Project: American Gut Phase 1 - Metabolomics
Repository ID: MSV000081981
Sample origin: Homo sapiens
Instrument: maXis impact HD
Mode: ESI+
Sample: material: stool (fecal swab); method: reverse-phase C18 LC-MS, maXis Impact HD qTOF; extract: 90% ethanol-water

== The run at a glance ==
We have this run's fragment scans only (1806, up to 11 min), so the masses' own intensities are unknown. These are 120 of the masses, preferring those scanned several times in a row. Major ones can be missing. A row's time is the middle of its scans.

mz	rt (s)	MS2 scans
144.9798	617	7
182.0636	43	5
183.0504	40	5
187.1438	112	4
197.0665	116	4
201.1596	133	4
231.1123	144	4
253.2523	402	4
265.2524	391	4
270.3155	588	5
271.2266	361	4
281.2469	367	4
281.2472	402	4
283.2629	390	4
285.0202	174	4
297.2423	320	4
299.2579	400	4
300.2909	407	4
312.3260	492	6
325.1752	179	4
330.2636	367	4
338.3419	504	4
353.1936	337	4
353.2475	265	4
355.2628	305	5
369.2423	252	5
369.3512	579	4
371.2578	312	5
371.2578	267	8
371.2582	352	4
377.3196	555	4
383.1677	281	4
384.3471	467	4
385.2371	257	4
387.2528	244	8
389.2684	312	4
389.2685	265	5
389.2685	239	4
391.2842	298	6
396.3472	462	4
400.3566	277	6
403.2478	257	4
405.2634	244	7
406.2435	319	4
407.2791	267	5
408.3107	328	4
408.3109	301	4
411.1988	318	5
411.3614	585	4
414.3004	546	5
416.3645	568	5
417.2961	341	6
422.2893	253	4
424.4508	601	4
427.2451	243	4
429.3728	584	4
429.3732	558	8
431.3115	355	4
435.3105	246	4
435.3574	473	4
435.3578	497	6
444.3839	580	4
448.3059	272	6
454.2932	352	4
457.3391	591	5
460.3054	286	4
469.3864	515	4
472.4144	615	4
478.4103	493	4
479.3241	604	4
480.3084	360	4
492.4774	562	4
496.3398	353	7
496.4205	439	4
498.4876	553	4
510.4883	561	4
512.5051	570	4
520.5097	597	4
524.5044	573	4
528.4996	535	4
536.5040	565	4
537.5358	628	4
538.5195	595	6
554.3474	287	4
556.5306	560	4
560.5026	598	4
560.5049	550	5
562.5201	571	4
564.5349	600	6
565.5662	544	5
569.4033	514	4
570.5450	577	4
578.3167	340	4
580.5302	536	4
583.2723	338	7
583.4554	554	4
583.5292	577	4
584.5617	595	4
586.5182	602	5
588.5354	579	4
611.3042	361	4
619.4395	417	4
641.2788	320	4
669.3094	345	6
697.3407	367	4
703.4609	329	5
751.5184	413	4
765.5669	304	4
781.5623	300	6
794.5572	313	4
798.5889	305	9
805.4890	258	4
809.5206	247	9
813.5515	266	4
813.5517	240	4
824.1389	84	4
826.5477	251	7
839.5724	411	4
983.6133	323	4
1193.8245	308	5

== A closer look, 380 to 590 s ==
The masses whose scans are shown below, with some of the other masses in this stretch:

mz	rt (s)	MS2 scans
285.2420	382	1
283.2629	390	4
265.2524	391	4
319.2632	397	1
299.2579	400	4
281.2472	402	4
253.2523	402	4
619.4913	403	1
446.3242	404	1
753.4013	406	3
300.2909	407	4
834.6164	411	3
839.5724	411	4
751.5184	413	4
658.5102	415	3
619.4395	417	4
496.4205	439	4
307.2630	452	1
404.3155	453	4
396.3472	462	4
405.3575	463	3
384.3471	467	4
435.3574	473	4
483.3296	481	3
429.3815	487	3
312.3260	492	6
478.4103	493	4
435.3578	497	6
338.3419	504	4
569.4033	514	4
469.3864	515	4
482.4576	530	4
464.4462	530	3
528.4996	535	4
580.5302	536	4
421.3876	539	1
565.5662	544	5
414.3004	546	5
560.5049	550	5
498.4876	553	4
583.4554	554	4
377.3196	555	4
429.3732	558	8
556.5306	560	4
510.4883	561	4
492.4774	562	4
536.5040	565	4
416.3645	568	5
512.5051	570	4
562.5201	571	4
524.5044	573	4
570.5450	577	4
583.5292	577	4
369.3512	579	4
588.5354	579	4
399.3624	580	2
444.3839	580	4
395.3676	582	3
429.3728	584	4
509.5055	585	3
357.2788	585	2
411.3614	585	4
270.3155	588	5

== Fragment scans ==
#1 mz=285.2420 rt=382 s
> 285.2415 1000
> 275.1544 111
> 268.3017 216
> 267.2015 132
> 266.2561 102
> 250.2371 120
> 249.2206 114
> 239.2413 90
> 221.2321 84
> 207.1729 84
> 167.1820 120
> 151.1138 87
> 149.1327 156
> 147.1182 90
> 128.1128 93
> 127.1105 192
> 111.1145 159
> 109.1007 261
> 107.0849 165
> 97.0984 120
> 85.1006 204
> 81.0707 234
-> Tentative composition C17H33O3+.

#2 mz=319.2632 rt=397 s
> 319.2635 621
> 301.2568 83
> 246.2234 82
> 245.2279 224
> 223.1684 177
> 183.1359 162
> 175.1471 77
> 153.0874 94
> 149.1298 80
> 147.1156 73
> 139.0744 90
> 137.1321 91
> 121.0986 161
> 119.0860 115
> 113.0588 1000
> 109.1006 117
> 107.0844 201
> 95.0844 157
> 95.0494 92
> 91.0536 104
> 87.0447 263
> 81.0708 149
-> Composition C21H35O2+; not identified further. (p = 0.99).
Chance of each structure for C21H34O2 [M+H]+: 3alpha-hydroxy-5alpha-pregnan-20-one, CC(=O)C1CCC2C3CCC4CC(O)CCC4(C)C3CCC12C, p=0.25; CC1CC(=O)CC2CCC3C(CCC4(C)C3CCC4(C)O)C12C, p=0.11; 5alpha-pregnan-20beta-ol-3-one, CC(O)C1CCC2C3CCC4CC(=O)CCC4(C)C3CCC12C, p=0.09; CCC1CCC2C3CCC4CCC(O)C(=O)C4(C)C3CCC12C, p=0.05; not listed, p=0.50
Peak assignments: 319.2635 C21H35O2+ precursor; 223.1684 C14H23O2+ (loss of C7H12); 175.1471 C13H19+; 147.1156 C11H15+; 139.0744 C8H11O2+; 137.1321 C10H17+; 119.0860 C9H11+; 113.0588 C6H9O2+; 109.1006 C8H13+; 107.0844 C8H11+; 95.0844 C7H11+; 95.0494 C6H7O+; 91.0536 C7H7+; 87.0447 C4H7O2+

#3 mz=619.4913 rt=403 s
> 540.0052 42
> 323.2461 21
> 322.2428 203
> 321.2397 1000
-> Composition C36H68NaO6+; not identified further. (p = 0.90)

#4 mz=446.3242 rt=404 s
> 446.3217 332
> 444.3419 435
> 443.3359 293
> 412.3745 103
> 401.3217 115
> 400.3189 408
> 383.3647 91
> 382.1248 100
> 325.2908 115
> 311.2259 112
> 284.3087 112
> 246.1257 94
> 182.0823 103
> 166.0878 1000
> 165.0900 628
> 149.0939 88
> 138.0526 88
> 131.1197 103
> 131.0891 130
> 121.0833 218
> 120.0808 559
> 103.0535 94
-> Tentative composition C27H44NO4+.

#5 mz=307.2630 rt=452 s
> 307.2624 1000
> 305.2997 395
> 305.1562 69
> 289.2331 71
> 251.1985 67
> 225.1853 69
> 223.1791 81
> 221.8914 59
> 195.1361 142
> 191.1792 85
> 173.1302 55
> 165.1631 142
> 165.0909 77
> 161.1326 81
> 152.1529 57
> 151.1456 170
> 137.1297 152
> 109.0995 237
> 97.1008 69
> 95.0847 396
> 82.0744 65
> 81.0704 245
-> Composition C20H35O2+; not identified further.

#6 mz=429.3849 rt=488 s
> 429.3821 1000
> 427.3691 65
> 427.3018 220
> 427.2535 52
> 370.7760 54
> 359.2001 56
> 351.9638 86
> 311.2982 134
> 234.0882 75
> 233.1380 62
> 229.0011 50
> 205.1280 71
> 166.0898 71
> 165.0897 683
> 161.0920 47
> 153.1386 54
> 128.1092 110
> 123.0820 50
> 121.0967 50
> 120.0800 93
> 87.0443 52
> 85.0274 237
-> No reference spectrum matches. No formula scored well. Low-mass fragments fit 153.1386 C9H17N2+, 121.0967 C4H13N2O2+, 120.0800 C8H10N+, 87.0443 C4H7O2+, 85.0274 C4H5O2+.

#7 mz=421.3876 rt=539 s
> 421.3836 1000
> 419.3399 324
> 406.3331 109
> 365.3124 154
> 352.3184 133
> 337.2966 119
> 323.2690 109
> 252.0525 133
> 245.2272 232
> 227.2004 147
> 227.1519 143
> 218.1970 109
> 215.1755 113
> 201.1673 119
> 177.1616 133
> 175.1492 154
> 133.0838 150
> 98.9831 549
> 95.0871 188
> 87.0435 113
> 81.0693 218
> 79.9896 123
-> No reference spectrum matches. No formula scored well. Low-mass fragments fit 87.0435 C4H7O2+, 81.0693 C6H9+.

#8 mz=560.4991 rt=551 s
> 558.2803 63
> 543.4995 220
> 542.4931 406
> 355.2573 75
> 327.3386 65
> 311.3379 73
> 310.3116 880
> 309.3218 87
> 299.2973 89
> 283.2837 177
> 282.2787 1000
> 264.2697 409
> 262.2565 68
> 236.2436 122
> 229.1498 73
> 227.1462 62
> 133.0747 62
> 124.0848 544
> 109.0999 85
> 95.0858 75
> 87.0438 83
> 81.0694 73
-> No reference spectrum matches. No formula scored well. Low-mass fragments fit 95.0858 C7H11+, 87.0438 C4H7O2+, 81.0694 C6H9+.

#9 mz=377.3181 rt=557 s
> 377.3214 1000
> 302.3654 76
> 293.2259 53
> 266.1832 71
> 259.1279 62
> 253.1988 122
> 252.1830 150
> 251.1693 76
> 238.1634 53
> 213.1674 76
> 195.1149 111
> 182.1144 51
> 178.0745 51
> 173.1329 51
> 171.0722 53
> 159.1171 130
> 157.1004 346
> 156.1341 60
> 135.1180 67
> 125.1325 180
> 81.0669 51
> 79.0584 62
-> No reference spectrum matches. No formula scored well. Low-mass fragments fit 157.1004 C12H13+, 125.1325 C9H17+.

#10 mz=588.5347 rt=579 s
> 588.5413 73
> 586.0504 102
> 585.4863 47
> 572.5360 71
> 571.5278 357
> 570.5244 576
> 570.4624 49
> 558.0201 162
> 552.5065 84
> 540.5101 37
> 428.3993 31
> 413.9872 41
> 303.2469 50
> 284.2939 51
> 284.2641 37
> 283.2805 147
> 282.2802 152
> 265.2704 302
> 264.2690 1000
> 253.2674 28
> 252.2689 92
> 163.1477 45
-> Composition C38H70NO3+; not identified further. A better scan would help confirm this.

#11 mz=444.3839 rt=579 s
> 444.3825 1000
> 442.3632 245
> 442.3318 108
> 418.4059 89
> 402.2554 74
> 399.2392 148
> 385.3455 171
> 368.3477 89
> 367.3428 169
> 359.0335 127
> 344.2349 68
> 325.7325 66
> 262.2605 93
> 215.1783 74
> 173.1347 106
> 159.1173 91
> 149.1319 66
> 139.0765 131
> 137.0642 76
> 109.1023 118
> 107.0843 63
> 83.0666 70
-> Tentative composition C29H50NO2+. A better scan would help confirm this.

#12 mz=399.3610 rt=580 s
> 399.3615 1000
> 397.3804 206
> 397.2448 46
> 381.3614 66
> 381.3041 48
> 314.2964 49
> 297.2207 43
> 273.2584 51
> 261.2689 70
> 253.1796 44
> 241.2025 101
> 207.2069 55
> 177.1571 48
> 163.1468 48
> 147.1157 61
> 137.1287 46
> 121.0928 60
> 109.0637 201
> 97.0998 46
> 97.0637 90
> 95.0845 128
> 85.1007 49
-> Composition C28H47O+; not identified further. A better scan would help confirm this.

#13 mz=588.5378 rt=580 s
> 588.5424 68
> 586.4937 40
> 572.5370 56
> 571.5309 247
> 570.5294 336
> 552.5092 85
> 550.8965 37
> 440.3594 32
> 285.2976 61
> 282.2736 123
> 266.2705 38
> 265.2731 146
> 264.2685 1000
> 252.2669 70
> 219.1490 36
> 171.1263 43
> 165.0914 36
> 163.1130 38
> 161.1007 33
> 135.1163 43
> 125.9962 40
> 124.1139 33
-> C38H70NO3+; most likely C38H69NO3 as [M+H]+. No structure assigned. A better scan would help confirm this. (p = 0.75).
Peak assignments: 571.5309 C38H69NO2+•; 552.5092 C38H66NO+ (loss of 2 H2O); 264.2685 C18H34N+; 252.2669 C17H34N+; 135.1163 C10H15+

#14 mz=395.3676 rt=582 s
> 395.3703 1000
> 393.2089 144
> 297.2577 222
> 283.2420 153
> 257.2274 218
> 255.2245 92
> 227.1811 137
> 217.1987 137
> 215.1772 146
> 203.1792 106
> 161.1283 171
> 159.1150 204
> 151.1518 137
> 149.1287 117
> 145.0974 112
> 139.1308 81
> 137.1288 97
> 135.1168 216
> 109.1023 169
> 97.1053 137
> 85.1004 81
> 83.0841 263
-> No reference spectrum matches. No formula scored well. Low-mass fragments fit 135.1168 C10H15+, 85.1004 C6H13+.

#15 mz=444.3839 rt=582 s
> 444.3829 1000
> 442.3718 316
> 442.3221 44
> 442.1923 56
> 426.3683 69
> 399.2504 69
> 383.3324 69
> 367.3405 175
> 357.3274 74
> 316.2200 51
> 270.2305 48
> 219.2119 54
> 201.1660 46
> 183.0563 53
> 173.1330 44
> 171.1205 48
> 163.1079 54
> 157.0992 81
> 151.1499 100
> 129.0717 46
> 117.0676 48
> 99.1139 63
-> Tentative composition C29H50NO2+. A better scan would help confirm this.

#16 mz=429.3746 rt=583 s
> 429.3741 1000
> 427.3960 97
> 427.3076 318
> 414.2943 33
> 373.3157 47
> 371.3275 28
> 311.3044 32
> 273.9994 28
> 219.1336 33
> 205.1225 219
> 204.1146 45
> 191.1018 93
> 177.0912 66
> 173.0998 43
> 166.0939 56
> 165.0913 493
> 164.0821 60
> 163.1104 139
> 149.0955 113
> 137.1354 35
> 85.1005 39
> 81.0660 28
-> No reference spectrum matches. No formula scored well. Low-mass fragments fit 149.0955 C10H13O+, 85.1005 C6H13+.

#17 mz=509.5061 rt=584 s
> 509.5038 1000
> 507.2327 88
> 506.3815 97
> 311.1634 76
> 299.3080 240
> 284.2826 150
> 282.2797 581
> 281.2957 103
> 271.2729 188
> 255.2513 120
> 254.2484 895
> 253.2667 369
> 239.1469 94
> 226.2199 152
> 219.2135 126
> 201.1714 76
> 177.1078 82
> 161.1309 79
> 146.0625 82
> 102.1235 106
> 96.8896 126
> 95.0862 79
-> Tentative composition C32H65N2O2+. A better scan would help confirm this.

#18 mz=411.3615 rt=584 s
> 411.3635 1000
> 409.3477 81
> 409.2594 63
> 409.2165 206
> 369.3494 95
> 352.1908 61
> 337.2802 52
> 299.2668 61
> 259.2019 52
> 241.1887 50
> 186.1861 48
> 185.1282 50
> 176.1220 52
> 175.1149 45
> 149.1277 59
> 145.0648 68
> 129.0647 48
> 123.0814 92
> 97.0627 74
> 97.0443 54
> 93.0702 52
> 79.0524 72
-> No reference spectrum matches. No formula scored well. Neutral losses: C2H2O to 369.3494. Low-mass fragments fit 149.1277 C6H17N2O2+, 129.0647 C5H9N2O2+, 93.0702 C7H9+.

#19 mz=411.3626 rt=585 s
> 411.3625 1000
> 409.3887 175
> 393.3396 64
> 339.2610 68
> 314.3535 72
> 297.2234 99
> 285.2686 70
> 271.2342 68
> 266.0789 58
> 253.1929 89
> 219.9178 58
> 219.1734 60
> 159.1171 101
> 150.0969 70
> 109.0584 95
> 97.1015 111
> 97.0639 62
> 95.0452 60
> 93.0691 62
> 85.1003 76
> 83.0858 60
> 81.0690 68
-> Tentative composition C29H47O+. A better scan would help confirm this.

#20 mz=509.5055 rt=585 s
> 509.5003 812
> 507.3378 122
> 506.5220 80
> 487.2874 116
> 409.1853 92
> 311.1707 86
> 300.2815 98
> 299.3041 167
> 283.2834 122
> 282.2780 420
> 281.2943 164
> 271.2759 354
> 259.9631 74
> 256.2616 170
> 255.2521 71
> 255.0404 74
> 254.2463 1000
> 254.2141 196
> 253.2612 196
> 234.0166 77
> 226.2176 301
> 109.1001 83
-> Tentative composition C32H65N2O2+. A better scan would help confirm this. (p = 0.76).
Chance of each structure for C32H64N2O2 [M+H]+: N-[2-(tetradecanoylamino)ethyl]hexadecanamide, CCCCCCCCCCCCCCCC(=O)NCCNC(=O)CCCCCCCCCCCCC, p=0.11; N-[4-(tetradecanoylamino)butyl]tetradecanamide, CCCCCCCCCCCCCC(=O)NCCCCNC(=O)CCCCCCCCCCCCC, p=0.03; not listed, p=0.86
Peak assignments: 509.5003 C32H65N2O2+ precursor; 299.3041 C18H39N2O+; 282.2780 C18H36NO+; 281.2943 C18H37N2+; 256.2616 C16H34NO+; 254.2463 C16H32NO+; 109.1001 C8H13+

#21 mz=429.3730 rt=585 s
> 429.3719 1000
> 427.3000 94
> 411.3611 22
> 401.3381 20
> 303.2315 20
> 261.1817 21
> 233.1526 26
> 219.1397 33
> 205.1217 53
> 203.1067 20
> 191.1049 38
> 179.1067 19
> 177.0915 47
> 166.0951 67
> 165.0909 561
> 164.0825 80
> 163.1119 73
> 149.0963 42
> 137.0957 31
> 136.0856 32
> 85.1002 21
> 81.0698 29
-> C29H49O2+; most likely C29H48O2 as [M+H]+. No structure assigned. (p = 0.72). Class: Prenol lipids.
Peak assignments: 429.3719 C29H49O2+ precursor; 233.1526 C15H21O2+; 205.1217 C13H17O2+; 165.0909 C10H13O2+; 164.0825 C10H12O2+•; 163.1119 C11H15O+; 149.0963 C10H13O+; 137.0957 C9H13O+; 81.0698 C6H9+

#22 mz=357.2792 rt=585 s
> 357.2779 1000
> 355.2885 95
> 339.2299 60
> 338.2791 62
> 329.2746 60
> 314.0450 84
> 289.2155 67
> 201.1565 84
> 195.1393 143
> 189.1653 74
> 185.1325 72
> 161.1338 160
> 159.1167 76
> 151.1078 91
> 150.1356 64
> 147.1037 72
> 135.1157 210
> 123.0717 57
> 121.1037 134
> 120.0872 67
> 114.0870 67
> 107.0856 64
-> Tentative composition C24H37O2+.

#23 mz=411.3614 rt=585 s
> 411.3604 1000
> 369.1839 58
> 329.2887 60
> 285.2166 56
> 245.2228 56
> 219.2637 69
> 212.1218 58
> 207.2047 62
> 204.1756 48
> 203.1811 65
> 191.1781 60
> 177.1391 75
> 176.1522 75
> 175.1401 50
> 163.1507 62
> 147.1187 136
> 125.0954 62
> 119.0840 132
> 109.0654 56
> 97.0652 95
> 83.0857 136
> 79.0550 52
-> Tentative composition C29H47O+.

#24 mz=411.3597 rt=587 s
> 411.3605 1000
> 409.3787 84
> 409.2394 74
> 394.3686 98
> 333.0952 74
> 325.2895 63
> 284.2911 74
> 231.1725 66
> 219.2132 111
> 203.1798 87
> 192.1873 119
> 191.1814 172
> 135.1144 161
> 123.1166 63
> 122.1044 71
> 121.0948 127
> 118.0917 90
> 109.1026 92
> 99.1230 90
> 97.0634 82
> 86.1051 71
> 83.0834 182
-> Tentative composition C29H47O+. A better scan would help confirm this.

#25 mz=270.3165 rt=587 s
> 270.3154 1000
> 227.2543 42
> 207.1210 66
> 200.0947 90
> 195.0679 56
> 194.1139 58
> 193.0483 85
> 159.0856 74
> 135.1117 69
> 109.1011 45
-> Tentative composition C18H40N+. A better scan would help confirm this.

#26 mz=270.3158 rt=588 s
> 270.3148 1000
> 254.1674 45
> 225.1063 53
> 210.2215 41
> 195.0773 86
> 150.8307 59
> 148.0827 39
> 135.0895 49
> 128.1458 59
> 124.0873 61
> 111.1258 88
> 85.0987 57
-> Tentative composition C18H40N+.

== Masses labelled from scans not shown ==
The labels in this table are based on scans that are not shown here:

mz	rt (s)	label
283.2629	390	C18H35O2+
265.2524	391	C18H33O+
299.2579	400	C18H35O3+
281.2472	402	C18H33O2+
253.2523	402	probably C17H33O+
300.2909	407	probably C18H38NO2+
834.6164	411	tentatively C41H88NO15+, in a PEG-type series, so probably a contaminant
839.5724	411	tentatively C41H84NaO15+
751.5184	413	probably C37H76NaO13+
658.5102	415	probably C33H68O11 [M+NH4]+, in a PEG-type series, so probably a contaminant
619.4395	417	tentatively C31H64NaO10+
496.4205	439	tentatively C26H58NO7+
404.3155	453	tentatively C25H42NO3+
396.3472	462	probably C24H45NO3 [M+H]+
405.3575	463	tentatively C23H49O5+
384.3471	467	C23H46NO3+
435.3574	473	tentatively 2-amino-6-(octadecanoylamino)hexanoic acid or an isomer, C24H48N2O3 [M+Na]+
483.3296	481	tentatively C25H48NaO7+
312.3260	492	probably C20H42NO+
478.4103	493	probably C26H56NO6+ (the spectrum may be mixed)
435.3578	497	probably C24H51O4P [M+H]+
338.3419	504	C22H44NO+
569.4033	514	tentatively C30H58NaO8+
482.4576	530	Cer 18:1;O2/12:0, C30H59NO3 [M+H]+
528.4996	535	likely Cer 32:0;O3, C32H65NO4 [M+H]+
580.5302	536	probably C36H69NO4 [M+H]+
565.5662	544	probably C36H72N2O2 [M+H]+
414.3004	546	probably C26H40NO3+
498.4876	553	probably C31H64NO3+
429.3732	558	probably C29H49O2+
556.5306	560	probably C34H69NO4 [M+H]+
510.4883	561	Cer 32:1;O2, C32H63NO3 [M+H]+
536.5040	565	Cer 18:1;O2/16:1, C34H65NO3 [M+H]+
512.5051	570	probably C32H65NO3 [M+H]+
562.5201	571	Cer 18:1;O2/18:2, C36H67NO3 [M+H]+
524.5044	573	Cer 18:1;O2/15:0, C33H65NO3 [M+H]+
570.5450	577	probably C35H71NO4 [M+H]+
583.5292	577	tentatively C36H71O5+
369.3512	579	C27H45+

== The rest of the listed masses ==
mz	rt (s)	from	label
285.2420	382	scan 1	tentatively C17H33O3+
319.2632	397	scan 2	C21H35O2+
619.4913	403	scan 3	C36H68NaO6+
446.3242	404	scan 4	tentatively C27H44NO4+
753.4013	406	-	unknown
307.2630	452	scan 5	probably C20H35O2+
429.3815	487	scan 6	unknown
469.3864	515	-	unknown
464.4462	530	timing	probably [M+H-H2O]+ of the molecule that gives 482.4576 (Cer 18:1;O2/12:0)
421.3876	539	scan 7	unknown
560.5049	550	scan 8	unknown
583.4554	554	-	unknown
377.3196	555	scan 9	unknown
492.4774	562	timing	probably [M+H-H2O]+ of the molecule that gives 510.4883 (Cer 32:1;O2)
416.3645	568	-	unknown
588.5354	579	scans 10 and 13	probably C38H69NO3 [M+H]+
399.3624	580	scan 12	probably C28H47O+
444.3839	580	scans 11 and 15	tentatively C29H50NO2+
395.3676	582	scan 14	unknown
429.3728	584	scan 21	probably C29H48O2 [M+H]+
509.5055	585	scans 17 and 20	tentatively C32H65N2O2+
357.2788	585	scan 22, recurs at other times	tentatively C24H37O2+ (perhaps background, or a peak's tail)
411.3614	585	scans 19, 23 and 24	tentatively C29H47O+
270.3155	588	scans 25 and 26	tentatively C18H40N+

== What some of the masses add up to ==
- At 530 s, 2 masses probably come from one molecule, Cer 18:1;O2/12:0 (C30H59NO3): 482.4576 [M+H]+ and 464.4462 [M+H-H2O]+.
- At 561 s, 2 masses probably come from one molecule, Cer 32:1;O2 (C32H63NO3): 510.4883 [M+H]+ and 492.4774 [M+H-H2O]+.